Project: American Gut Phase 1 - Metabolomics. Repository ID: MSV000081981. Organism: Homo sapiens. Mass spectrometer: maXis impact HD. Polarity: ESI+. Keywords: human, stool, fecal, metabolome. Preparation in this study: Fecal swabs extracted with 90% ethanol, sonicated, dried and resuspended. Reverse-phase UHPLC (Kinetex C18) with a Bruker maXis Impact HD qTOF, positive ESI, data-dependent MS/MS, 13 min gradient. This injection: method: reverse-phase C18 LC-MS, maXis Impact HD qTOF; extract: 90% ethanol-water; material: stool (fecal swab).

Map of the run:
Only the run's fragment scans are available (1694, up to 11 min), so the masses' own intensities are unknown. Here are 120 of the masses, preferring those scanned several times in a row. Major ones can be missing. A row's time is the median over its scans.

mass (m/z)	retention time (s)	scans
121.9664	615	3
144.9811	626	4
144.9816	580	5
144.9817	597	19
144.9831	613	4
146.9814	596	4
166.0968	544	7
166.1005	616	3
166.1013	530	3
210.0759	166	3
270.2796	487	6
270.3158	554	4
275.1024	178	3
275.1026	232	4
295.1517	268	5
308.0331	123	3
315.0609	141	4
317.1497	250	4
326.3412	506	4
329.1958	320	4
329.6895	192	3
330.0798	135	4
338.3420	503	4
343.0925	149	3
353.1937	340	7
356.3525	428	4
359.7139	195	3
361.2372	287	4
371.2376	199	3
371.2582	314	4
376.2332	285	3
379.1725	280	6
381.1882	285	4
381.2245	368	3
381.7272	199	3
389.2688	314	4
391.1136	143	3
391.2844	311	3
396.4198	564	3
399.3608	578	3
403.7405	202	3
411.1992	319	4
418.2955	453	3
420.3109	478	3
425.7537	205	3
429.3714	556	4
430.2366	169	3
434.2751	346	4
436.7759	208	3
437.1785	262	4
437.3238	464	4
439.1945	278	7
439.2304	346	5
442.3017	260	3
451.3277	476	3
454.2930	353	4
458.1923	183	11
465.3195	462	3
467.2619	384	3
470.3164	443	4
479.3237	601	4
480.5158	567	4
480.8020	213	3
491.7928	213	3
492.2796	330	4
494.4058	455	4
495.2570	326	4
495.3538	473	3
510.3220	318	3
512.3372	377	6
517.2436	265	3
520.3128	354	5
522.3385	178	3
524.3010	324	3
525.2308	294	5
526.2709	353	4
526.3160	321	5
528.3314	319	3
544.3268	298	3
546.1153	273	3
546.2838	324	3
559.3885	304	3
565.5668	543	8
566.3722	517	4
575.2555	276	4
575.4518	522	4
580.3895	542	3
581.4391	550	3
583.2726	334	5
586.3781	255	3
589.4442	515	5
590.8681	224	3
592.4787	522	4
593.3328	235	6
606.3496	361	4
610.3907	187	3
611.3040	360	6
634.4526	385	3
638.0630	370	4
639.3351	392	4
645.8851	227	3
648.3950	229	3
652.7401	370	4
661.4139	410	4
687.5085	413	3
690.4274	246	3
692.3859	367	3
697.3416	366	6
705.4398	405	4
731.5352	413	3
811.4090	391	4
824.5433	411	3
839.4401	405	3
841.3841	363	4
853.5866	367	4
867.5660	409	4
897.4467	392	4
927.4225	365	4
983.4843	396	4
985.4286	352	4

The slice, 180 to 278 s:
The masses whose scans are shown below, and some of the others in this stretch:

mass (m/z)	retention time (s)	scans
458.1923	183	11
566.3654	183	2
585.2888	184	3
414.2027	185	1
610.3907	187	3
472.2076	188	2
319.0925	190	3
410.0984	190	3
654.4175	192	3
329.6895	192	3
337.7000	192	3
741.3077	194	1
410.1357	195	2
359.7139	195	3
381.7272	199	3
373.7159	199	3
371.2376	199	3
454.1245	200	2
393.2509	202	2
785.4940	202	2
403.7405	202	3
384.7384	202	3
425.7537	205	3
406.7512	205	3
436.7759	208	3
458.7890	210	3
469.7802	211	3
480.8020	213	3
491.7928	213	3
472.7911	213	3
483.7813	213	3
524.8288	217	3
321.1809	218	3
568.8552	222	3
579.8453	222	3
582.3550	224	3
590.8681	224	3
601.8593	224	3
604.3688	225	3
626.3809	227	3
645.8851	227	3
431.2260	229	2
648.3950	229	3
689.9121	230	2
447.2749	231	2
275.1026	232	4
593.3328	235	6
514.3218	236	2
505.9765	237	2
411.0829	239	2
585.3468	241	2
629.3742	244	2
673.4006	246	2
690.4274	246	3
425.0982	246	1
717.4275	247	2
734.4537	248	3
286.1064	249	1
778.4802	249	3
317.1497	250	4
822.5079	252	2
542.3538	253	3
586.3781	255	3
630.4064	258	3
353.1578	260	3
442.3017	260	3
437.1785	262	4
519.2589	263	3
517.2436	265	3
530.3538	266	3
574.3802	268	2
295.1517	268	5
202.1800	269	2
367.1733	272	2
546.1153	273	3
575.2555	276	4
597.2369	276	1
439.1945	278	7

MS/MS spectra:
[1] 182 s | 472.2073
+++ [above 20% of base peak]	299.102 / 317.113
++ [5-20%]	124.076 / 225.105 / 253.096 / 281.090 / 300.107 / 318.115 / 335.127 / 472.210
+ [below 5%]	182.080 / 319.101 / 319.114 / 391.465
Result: Best ion formula, uncertain: C24H30N3O7+.
Peak assignments: m/z 124.076 C7H10NO+; m/z 182.080 C9H12NO3+; m/z 253.096 C15H13N2O2+; m/z 299.102 C16H15N2O4+; m/z 317.113 C16H17N2O5+; m/z 335.127 C21H19O4+; m/z 472.210 C24H30N3O7+ precursor

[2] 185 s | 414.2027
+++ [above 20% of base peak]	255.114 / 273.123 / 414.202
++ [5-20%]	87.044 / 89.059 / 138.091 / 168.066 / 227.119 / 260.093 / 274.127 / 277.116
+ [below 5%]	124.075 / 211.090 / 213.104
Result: By mass alone: 168.066 C8H10NO3+, 138.091 C8H12NO+, 89.059 C4H9O2+, 87.044 C4H7O2+.

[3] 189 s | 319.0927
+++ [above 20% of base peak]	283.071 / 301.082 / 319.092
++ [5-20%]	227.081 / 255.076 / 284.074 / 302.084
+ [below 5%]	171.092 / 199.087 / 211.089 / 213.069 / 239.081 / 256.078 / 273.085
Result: C15H15N2O6+; most likely C15H14N2O6 as [M+H]+. No structure assigned.
Peak assignments: m/z 171.092 C11H11N2+; m/z 199.087 C12H11N2O+; m/z 227.081 C13H11N2O2+ (C2H4O4 lost); m/z 239.081 C14H11N2O2+ (CH4O4 lost); m/z 255.076 C14H11N2O3+ (CH2O2 + H2O lost); m/z 283.071 C15H11N2O4+ (2 H2O lost); m/z 301.082 C15H13N2O5+ (H2O lost); m/z 319.092 C15H15N2O6+ precursor

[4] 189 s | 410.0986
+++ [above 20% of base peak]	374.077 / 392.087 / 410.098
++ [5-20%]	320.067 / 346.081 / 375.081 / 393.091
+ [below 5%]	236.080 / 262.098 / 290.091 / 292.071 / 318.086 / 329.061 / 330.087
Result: C20H16N3O7+; most likely C20H15N3O7 as [M+H]+. No structure assigned.
Peak assignments: m/z 290.091 C17H12N3O2+; m/z 292.071 C16H10N3O3+; m/z 318.086 C18H12N3O3+ (C2H4O4 lost); m/z 320.067 C17H10N3O4+ (C3H6O3 lost); m/z 330.087 C19H12N3O3+ (CH4O4 lost); m/z 346.081 C19H12N3O4+ (CH2O2 + H2O lost); m/z 374.077 C20H12N3O5+ (2 H2O lost); m/z 392.087 C20H14N3O6+ (H2O lost); m/z 410.098 C20H16N3O7+ precursor

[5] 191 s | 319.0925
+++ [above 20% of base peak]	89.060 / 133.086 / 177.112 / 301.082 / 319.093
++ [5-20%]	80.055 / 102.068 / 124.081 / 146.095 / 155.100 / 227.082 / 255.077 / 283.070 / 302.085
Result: C15H15N2O6+; most likely C15H14N2O6 as [M+H]+. No structure assigned.
Peak assignments: m/z 89.060 C4H9O2+; m/z 227.082 C13H11N2O2+ (C2H4O4 lost); m/z 255.077 C14H11N2O3+ (CH2O2 + H2O lost); m/z 283.070 C15H11N2O4+ (2 H2O lost); m/z 301.082 C15H13N2O5+ (H2O lost); m/z 319.093 C15H15N2O6+ precursor

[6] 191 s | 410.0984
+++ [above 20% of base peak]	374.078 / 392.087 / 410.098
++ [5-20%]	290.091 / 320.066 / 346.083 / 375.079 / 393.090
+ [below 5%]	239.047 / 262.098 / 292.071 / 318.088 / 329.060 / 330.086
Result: C20H16N3O7+; most likely C20H15N3O7 as [M+H]+. No structure assigned.
Peak assignments: m/z 262.098 C16H12N3O+; m/z 290.091 C17H12N3O2+; m/z 292.071 C16H10N3O3+; m/z 318.088 C18H12N3O3+ (C2H4O4 lost); m/z 320.066 C17H10N3O4+ (C3H6O3 lost); m/z 330.086 C19H12N3O3+ (CH4O4 lost); m/z 346.083 C19H12N3O4+ (CH2O2 + H2O lost); m/z 374.078 C20H12N3O5+ (2 H2O lost); m/z 392.087 C20H14N3O6+ (H2O lost); m/z 410.098 C20H16N3O7+ precursor

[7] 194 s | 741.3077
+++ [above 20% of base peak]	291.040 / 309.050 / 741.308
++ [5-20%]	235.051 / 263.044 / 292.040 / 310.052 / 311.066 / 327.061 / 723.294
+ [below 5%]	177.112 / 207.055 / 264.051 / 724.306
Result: Tentative formulas, best first: C34H49N2O16+, score 0.09.

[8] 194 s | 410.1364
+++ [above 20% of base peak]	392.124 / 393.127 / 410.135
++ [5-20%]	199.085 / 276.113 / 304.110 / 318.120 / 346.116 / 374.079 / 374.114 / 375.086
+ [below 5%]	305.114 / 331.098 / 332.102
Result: Formula only (level 4): ion C19H17FN7O3+; adduct uncertain.
Peak assignments: m/z 304.110 C15H15FN3O3+; m/z 374.114 C19H13FN7O+ (2 H2O lost); m/z 392.124 C19H15FN7O2+ (H2O lost); m/z 410.135 C19H17FN7O3+ precursor

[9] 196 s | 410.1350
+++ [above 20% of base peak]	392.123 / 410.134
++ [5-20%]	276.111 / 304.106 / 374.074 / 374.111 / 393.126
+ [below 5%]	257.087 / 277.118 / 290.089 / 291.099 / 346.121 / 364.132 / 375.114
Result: Losses from the precursor: H2O to 392.123. Tentative formulas, best first: C21H20N3O6+, score 0.84. Top candidate: [M+H]+ of C21H19N3O6. If C21H20N3O6+: assigned product ions: 392.123 C21H18N3O5+, 374.111 C21H16N3O4+, 304.106 C18H14N3O2+, 291.099 C14H15N2O5+.

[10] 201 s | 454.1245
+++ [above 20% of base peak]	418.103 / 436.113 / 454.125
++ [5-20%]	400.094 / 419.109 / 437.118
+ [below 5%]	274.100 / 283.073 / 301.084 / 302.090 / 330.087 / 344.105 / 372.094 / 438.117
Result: Losses from the precursor: H2O to 436.113, 2 H2O to 418.103. Tentative formulas, best first: C22H20N3O8+, score 0.55; C25H19F3NO4+, score 0.09. Top candidate: [M+H]+ of C22H19N3O8. If C22H20N3O8+: peaks explained: 436.113 C22H18N3O7+, 418.103 C22H16N3O6+, 400.094 C22H14N3O5+, 330.087 C19H12N3O3+, 302.090 C18H12N3O2+.

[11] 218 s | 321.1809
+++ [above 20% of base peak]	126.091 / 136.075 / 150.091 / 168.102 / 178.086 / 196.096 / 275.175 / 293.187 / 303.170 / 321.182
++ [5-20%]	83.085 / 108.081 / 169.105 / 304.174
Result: Composition C17H25N2O4+; not identified further.
Peak assignments: m/z 83.085 C6H11+; m/z 108.081 C7H10N+; m/z 126.091 C7H12NO+; m/z 136.075 C8H10NO+; m/z 150.091 C9H12NO+; m/z 168.102 C9H14NO2+; m/z 178.086 C10H12NO2+; m/z 196.096 C10H14NO3+; m/z 275.175 C16H23N2O2+ (CH2O2 lost); m/z 293.187 C16H25N2O3+ (CO lost); m/z 303.170 C17H23N2O3+ (H2O lost); m/z 321.182 C17H25N2O4+ precursor

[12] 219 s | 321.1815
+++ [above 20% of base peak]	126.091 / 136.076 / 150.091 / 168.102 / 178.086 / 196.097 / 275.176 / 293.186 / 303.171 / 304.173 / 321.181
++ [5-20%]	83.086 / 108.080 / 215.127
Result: C17H25N2O4+; most likely C17H24N2O4 as [M+H]+. No structure assigned.
Peak assignments: m/z 83.086 C6H11+; m/z 108.080 C7H10N+; m/z 126.091 C7H12NO+; m/z 136.076 C8H10NO+; m/z 150.091 C9H12NO+; m/z 168.102 C9H14NO2+; m/z 178.086 C10H12NO2+; m/z 196.097 C10H14NO3+; m/z 215.127 C11H19O4+; m/z 275.176 C16H23N2O2+ (CH2O2 lost); m/z 293.186 C16H25N2O3+ (CO lost); m/z 303.171 C17H23N2O3+ (H2O lost); m/z 321.181 C17H25N2O4+ precursor

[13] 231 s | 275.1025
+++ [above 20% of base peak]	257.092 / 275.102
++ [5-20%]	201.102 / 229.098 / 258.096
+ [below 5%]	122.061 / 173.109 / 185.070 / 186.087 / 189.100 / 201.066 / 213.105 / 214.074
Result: C14H15N2O4+; most likely C14H14N2O4 as [M+H]+. No structure assigned. Likely class: Pyridines and derivatives.
Peak assignments: m/z 201.066 C11H9N2O2+ (C3H6O2 lost); m/z 201.102 C12H13N2O+ (C2H2O3 lost); m/z 229.098 C13H13N2O2+ (CH2O2 lost); m/z 257.092 C14H13N2O3+ (H2O lost); m/z 275.102 C14H15N2O4+ precursor

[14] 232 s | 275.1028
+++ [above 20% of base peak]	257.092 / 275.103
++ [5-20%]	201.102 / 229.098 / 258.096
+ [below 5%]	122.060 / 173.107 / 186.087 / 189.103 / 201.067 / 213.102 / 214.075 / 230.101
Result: C14H15N2O4+; most likely C14H14N2O4 as [M+H]+. No structure assigned. Likely class: Pyridines and derivatives.
Peak assignments: m/z 122.060 C7H8NO+; m/z 201.102 C12H13N2O+ (C2H2O3 lost); m/z 229.098 C13H13N2O2+ (CH2O2 lost); m/z 257.092 C14H13N2O3+ (H2O lost); m/z 275.103 C14H15N2O4+ precursor

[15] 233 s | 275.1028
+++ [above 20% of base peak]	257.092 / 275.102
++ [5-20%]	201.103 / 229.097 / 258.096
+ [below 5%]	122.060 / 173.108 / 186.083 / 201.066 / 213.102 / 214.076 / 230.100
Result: C14H15N2O4+; most likely C14H14N2O4 as [M+H]+. No structure assigned. Likely class: Pyridines and derivatives.
Peak assignments: m/z 122.060 C7H8NO+; m/z 201.103 C12H13N2O+ (C2H2O3 lost); m/z 229.097 C13H13N2O2+ (CH2O2 lost); m/z 257.092 C14H13N2O3+ (H2O lost); m/z 275.102 C14H15N2O4+ precursor

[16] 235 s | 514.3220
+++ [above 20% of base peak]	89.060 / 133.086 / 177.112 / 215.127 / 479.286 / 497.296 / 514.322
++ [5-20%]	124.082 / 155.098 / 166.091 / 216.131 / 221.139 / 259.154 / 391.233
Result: C23H48NO11+; most likely C23H44O11 as [M+NH4]+. No structure assigned.
Ranked candidates for C23H44O11 [M+NH4]+: O=C(O)CCCCCCCC(=O)OCCOCCOCCOCCOCCOCCOCCO (in silico) 0.20; not listed 0.80
Peak assignments: m/z 89.060 C4H9O2+; m/z 177.112 C8H17O4+; m/z 215.127 C11H19O4+; m/z 221.139 C10H21O5+; m/z 259.154 C13H23O5+; m/z 479.286 C23H43O10+ (H2O + NH3 lost); m/z 497.296 C23H45O11+ (NH3 lost); m/z 514.322 C23H48NO11+ precursor

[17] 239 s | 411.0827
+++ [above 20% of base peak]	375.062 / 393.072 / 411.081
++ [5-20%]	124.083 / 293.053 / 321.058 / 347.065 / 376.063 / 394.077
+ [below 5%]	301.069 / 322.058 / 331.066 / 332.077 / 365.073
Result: Best ion formula, uncertain: C20H15N2O8+.
Peak assignments: m/z 293.053 C13H11NO7+•; m/z 301.069 C16H13O6+; m/z 322.058 C17H10N2O5+•; m/z 347.065 C19H11N2O5+ (CH2O2 + H2O lost); m/z 375.062 C20H11N2O6+ (2 H2O lost); m/z 393.072 C20H13N2O7+ (H2O lost); m/z 411.081 C20H15N2O8+ precursor

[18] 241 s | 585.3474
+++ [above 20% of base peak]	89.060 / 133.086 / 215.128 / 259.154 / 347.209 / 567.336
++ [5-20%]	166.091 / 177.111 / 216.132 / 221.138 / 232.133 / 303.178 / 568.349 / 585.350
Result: C27H53O13+; most likely C27H52O13 as [M+H]+. No structure assigned.
Ranked candidates for C27H52O13 [M+H]+: O=C(O)CCCCCCCC(=O)OCCOCCOCCOCCOCCOCCOCCOCCOCCO (in silico) 0.17; O=C(CCCCCCCC(=O)OCCOCCOCCOCCOCCO)OCCOCCOCCOCCO (in silico) 0.04; not listed 0.79
Peak assignments: m/z 89.060 C4H9O2+; m/z 177.111 C8H17O4+; m/z 215.128 C11H19O4+; m/z 221.138 C10H21O5+; m/z 259.154 C13H23O5+; m/z 303.178 C15H27O6+; m/z 567.336 C27H51O12+ (H2O lost); m/z 585.350 C27H53O13+ precursor

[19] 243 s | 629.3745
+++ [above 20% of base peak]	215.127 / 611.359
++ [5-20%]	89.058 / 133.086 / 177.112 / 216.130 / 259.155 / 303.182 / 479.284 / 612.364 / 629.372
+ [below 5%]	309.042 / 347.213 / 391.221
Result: C29H57O14+; most likely C29H56O14 as [M+H]+. No structure assigned.
Ranked candidates for C29H56O14 [M+H]+: O=C(O)CCCCCCCC(=O)OCCOCCOCCOCCOCCOCCOCCOCCOCCOCCO (in silico) 0.20; not listed 0.80
Peak assignments: m/z 177.112 C8H17O4+; m/z 215.127 C11H19O4+; m/z 259.155 C13H23O5+; m/z 479.284 C23H43O10+; m/z 611.359 C29H55O13+ (H2O lost); m/z 629.372 C29H57O14+ precursor

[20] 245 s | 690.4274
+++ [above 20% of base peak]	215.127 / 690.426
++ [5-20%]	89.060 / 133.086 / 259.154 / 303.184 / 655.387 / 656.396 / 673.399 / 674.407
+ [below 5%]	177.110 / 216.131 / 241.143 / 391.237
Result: C31H64NO15+; most likely C31H60O15 as [M+NH4]+. No structure assigned.
Ranked candidates for C31H60O15 [M+NH4]+: O=C(O)CCCCCCCC(=O)OCCOCCOCCOCCOCCOCCOCCOCCOCCOCCOCCO (in silico) 0.19; not listed 0.81
Peak assignments: m/z 89.060 C4H9O2+; m/z 215.127 C11H19O4+; m/z 241.143 C13H21O4+; m/z 259.154 C13H23O5+; m/z 303.184 C18H25NO3+•; m/z 655.387 C31H59O14+ (H2O + NH3 lost); m/z 673.399 C31H61O15+ (NH3 lost); m/z 690.426 C31H64NO15+ precursor

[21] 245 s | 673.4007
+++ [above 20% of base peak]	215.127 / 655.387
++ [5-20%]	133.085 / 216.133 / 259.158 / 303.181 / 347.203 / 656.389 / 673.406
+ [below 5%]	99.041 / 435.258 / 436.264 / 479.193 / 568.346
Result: Comes out with scan 20, and together they fit one molecule, C31H60O15, as [M+NH4]+ there and [M+H]+ here. That would make the ion C31H61O15+.
Ranked candidates for C31H60O15 [M+H]+: O=C(O)CCCCCCCC(=O)OCCOCCOCCOCCOCCOCCOCCOCCOCCOCCOCCO (in silico) 0.22; not listed 0.78
Peak assignments: m/z 215.127 C11H19O4+; m/z 303.181 C15H27O6+; m/z 435.258 C21H39O9+; m/z 479.193 C17H35O15+; m/z 655.387 C31H59O14+ (H2O lost); m/z 673.406 C31H61O15+ precursor

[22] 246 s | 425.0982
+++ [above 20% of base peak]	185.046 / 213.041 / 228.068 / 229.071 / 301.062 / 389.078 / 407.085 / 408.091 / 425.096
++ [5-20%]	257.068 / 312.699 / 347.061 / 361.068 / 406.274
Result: Losses from the precursor: H2O to 407.085, 2 H2O to 389.078. Tentative formulas, best first: C13H23N4O8P2+, score 0.17.

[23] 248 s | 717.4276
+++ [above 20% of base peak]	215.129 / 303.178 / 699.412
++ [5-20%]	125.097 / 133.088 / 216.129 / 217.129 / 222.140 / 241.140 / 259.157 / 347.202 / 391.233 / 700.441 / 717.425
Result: C33H65O16+; most likely C33H64O16 as [M+H]+. No structure assigned.
Ranked candidates for C33H64O16 [M+H]+: O=C(O)CCCCCCCC(=O)OCCOCCOCCOCCOCCOCCOCCOCCOCCOCCOCCOCCO (in silico) 0.21; not listed 0.79
Peak assignments: m/z 125.097 C8H13O+; m/z 215.129 C11H19O4+; m/z 303.178 C15H27O6+; m/z 347.202 C24H27O2+; m/z 391.233 C19H35O8+; m/z 699.412 C33H63O15+ (H2O lost); m/z 717.425 C33H65O16+ precursor

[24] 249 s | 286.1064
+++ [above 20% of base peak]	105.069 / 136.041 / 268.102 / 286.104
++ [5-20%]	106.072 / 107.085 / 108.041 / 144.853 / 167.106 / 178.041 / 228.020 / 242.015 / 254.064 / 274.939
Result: By mass alone: 107.085 C8H11+.

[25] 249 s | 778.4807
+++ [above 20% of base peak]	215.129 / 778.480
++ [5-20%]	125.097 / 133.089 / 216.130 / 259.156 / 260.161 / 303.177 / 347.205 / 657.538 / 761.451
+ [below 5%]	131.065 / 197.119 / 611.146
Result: Composition C35H72NO17+; not identified further.
Peak assignments: m/z 215.129 C14H17NO+•; m/z 259.156 C16H21NO2+•; m/z 347.205 C17H31O7+; m/z 761.451 C35H69O17+ (NH3 lost); m/z 778.480 C35H72NO17+ precursor

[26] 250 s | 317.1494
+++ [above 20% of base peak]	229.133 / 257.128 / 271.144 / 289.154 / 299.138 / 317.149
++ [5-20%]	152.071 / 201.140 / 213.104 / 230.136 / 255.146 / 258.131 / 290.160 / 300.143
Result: Composition C17H21N2O4+; not identified further. Likely class: Tetrapyrroles and derivatives.
Peak assignments: m/z 152.071 C8H10NO2+; m/z 229.133 C14H17N2O+ (C3H4O3 lost); m/z 257.128 C15H17N2O2+ (C2H4O2 lost); m/z 271.144 C16H19N2O2+ (CH2O2 lost); m/z 289.154 C16H21N2O3+ (CO lost); m/z 299.138 C17H19N2O3+ (H2O lost); m/z 317.149 C17H21N2O4+ precursor

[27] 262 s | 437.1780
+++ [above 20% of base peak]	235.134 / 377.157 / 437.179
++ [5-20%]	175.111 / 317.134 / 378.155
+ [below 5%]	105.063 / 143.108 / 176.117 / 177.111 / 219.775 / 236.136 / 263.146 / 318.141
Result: C20H30NaO9+; most likely C20H30O9 as [M+Na]+. No structure assigned. Likely class: Carboxylic acids and derivatives.
Ranked candidates for C20H30O9 [M+Na]+: C=C(CCOC(C)=O)CC1CC(OC(C)=O)C(OC(C)=O)C(CCOC(C)=O)O1 0.11; CC(=O)OC(C)CC(CC(CC1CC2CC(CC(=O)O2)O1)OC(C)=O)OC(C)=O (in silico) 0.09; CC(=O)OC(C)CC(CC(CC1CC(OC(C)=O)C=CO1)OC(C)=O)OC(C)=O (in silico) 0.05; C=CC(CC(COC(C)=O)OC(C)=O)OC(C=C)CC(COC(C)=O)OC(C)=O 0.04; not listed 0.71
Peak assignments: m/z 175.111 C12H15O+; m/z 177.111 C8H17O4+; m/z 235.134 C14H19O3+; m/z 317.134 C16H22NaO5+; m/z 377.157 C18H26NaO7+ (C2H4O2 lost); m/z 437.179 C20H30NaO9+ precursor

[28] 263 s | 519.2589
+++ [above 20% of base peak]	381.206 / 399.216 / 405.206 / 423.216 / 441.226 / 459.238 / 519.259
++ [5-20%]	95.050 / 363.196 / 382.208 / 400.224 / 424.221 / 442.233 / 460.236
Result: C28H39O9+; most likely C28H38O9 as [M+H]+. No structure assigned.
Peak assignments: m/z 95.050 C6H7O+; m/z 381.206 C24H29O4+; m/z 399.216 C24H31O5+; m/z 400.224 C24H32O5+•; m/z 405.206 C26H29O4+; m/z 423.216 C26H31O5+; m/z 441.226 C26H33O6+ (C2H6O3 lost); m/z 459.238 C26H35O7+ (C2H4O2 lost); m/z 519.259 C28H39O9+ precursor

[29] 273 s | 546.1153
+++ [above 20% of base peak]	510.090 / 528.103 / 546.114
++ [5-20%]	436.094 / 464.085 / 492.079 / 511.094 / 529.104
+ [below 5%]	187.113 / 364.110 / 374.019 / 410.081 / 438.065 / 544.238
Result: Best ion formula, uncertain: C27H20N3O10+. A better scan would help confirm this.
Peak assignments: m/z 364.110 C25H16O3+•; m/z 436.094 C25H14N3O5+; m/z 464.085 C26H14N3O6+; m/z 510.090 C27H16N3O8+ (2 H2O lost); m/z 528.103 C27H18N3O9+ (H2O lost); m/z 546.114 C27H20N3O10+ precursor

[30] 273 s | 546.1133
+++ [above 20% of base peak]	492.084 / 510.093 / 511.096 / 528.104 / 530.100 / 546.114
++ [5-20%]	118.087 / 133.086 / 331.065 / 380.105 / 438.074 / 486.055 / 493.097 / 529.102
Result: Best ion formula, uncertain: C27H20N3O10+.

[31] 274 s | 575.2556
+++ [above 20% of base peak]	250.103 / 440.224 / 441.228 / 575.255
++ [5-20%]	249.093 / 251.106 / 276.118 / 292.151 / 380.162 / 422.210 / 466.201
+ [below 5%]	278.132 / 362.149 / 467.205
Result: [M+H]+ of C33H35FN2O6. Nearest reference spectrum para-Hydroxyatorvastatin, CC(C)c1c(C(=O)Nc2ccc(O)cc2)c(-c2ccccc2)c(-c2ccc(F)cc2)n1CCC(O)CC(O)CC(=O)O; the fit is partial, so an isomer is as likely. The isomer ortho-Hydroxyatorvastatin (CC(C)c1c(C(=O)Nc2ccccc2O)c(-c2ccccc2)c(-c2ccc(F)cc2)n1CCC(O)CC(O)CC(=O)O) fits about as well.
Peak assignments: m/z 250.103 C17H13FN+; m/z 276.118 C19H15FN+; m/z 575.255 C33H36FN2O6+ precursor

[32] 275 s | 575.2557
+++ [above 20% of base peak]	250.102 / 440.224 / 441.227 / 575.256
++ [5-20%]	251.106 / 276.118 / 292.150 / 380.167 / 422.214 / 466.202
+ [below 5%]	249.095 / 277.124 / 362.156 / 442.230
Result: [M+H]+ of C33H35FN2O6. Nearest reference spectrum para-Hydroxyatorvastatin, CC(C)c1c(C(=O)Nc2ccc(O)cc2)c(-c2ccccc2)c(-c2ccc(F)cc2)n1CCC(O)CC(O)CC(=O)O; the fit is partial, so an isomer is as likely. Alternative with the same formula: ortho-Hydroxyatorvastatin (CC(C)c1c(C(=O)Nc2ccccc2O)c(-c2ccccc2)c(-c2ccc(F)cc2)n1CCC(O)CC(O)CC(=O)O).
Peak assignments: m/z 250.102 C17H13FN+; m/z 276.118 C19H15FN+; m/z 292.150 C20H19FN+; m/z 362.156 C23H21FNO2+; m/z 422.214 C26H29FNO3+; m/z 575.256 C33H36FN2O6+ precursor

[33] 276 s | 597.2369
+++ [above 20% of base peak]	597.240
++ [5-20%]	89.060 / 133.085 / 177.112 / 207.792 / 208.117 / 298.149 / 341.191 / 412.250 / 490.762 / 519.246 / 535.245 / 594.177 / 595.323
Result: Appears at about the same time as scan 31, and the two masses fit one molecule, C33H35FN2O6, as [M+H]+ there and [M+Na]+ here. [M+Na]+ of C33H35FN2O6, probably para-Hydroxyatorvastatin, CC(C)c1c(C(=O)Nc2ccc(O)cc2)c(-c2ccccc2)c(-c2ccc(F)cc2)n1CCC(O)CC(O)CC(=O)O. Another ion of the same compound would help confirm this.
Peak assignments: m/z 208.117 C8H18NO5+; m/z 519.246 C30H35N2O6+ (C3FNa lost); m/z 597.240 C33H35FN2NaO6+ precursor

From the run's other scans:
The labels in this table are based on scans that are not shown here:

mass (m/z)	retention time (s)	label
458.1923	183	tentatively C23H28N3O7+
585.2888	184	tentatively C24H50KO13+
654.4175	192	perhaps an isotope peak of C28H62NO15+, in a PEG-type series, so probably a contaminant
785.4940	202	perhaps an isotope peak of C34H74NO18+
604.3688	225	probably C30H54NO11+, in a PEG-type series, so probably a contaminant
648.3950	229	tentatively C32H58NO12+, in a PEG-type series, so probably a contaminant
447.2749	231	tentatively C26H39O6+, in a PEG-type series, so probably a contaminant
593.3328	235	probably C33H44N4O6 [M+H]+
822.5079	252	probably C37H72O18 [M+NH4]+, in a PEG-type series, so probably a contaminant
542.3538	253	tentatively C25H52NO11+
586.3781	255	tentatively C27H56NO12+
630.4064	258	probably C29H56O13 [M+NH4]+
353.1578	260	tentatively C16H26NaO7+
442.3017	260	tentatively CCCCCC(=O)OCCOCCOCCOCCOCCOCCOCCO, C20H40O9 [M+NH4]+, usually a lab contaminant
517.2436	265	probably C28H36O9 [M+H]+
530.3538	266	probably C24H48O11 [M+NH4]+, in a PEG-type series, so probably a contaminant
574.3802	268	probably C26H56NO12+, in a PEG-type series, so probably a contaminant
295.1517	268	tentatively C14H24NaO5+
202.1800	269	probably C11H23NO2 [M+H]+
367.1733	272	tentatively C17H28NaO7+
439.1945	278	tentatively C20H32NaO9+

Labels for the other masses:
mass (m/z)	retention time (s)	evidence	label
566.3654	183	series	probably an ethoxylated polymer, in a series with steps of C2H4O
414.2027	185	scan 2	no label
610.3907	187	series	probably an ethoxylated polymer, in a series with steps of C2H4O
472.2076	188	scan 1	tentatively C24H30N3O7+
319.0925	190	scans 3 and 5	probably C15H14N2O6 [M+H]+
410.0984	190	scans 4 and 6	probably C20H15N3O7 [M+H]+
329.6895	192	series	probably an ethoxylated polymer, in a series with steps of C2H4O
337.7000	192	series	probably an ethoxylated polymer, in a series with steps of C2H4O
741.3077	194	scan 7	no label
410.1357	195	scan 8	C19H17FN7O3+
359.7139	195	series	probably an ethoxylated polymer, in a series with steps of C2H4O
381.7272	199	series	probably an ethoxylated polymer, in a series with steps of C2H4O
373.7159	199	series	probably an ethoxylated polymer, in a series with steps of C2H4O
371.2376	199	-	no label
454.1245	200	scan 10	no label
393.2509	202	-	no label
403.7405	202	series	probably an ethoxylated polymer, in a series with steps of C2H4O
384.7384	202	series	probably an ethoxylated polymer, in a series with steps of C2H4O
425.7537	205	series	probably an ethoxylated polymer, in a series with steps of C2H4O
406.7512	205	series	probably an ethoxylated polymer, in a series with steps of C2H4O
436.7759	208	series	probably an ethoxylated polymer, in a series with steps of C2H4O
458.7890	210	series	probably an ethoxylated polymer, in a series with steps of C2H4O
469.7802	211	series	probably an ethoxylated polymer, in a series with steps of C2H4O
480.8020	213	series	probably an ethoxylated polymer, in a series with steps of C2H4O
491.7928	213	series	probably an ethoxylated polymer, in a series with steps of C2H4O
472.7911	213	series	probably an ethoxylated polymer, in a series with steps of C2H4O
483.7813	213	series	probably an ethoxylated polymer, in a series with steps of C2H4O
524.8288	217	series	probably an ethoxylated polymer, in a series with steps of C2H4O
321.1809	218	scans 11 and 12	probably C17H24N2O4 [M+H]+
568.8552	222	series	probably an ethoxylated polymer, in a series with steps of C2H4O
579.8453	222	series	probably an ethoxylated polymer, in a series with steps of C2H4O
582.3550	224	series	probably an ethoxylated polymer, in a series with steps of C2H4O
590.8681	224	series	probably an ethoxylated polymer, in a series with steps of C2H4O
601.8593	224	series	probably an ethoxylated polymer, in a series with steps of C2H4O
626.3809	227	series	probably an ethoxylated polymer, in a series with steps of C2H4O
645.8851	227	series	probably an ethoxylated polymer, in a series with steps of C2H4O
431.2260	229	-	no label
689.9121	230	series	probably an ethoxylated polymer, in a series with steps of C2H4O
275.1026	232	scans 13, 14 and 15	probably C14H14N2O4 [M+H]+
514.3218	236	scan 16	probably C23H44O11 [M+NH4]+
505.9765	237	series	probably an ethoxylated polymer, in a series with steps of C2H4O
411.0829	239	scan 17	tentatively C20H15N2O8+
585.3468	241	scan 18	probably C27H52O13 [M+H]+, in a PEG-type series, so probably a contaminant
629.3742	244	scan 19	probably C29H56O14 [M+H]+, in a PEG-type series, so probably a contaminant
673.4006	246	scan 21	probably C31H60O15 [M+H]+, in a PEG-type series, so probably a contaminant
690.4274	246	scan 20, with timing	probably [M+NH4]+ of the molecule that gives 673.4006 (C31H60O15), in a PEG-type series, so probably a contaminant
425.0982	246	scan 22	no label
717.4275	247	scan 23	probably C33H64O16 [M+H]+, in a PEG-type series, so probably a contaminant
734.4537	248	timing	probably [M+NH4]+ of the molecule that gives 717.4275 (C33H64O16), in a PEG-type series, so probably a contaminant
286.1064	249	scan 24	no label
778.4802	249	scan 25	C35H72NO17+, in a PEG-type series, so probably a contaminant
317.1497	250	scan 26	C17H21N2O4+
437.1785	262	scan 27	probably C20H30O9 [M+Na]+
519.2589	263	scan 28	probably C28H38O9 [M+H]+
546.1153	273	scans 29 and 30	tentatively C27H20N3O10+
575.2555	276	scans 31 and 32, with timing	probably [M+H]+ of the molecule that gives 597.2369 (likely para-Hydroxyatorvastatin)
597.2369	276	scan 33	likely para-Hydroxyatorvastatin, C33H35FN2O6 [M+Na]+

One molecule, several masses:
- At 246 s, 2 masses probably come from one molecule, C31H60O15, in a PEG-type series, so probably a contaminant: 673.4006 [M+H]+ and 690.4274 [M+NH4]+.
- At 247 s, 2 masses probably come from one molecule, C33H64O16, in a PEG-type series, so probably a contaminant: 717.4275 [M+H]+ and 734.4537 [M+NH4]+.
- At 276 s, 2 masses probably come from one molecule, likely para-Hydroxyatorvastatin (C33H35FN2O6): 597.2369 [M+Na]+ and 575.2555 [M+H]+.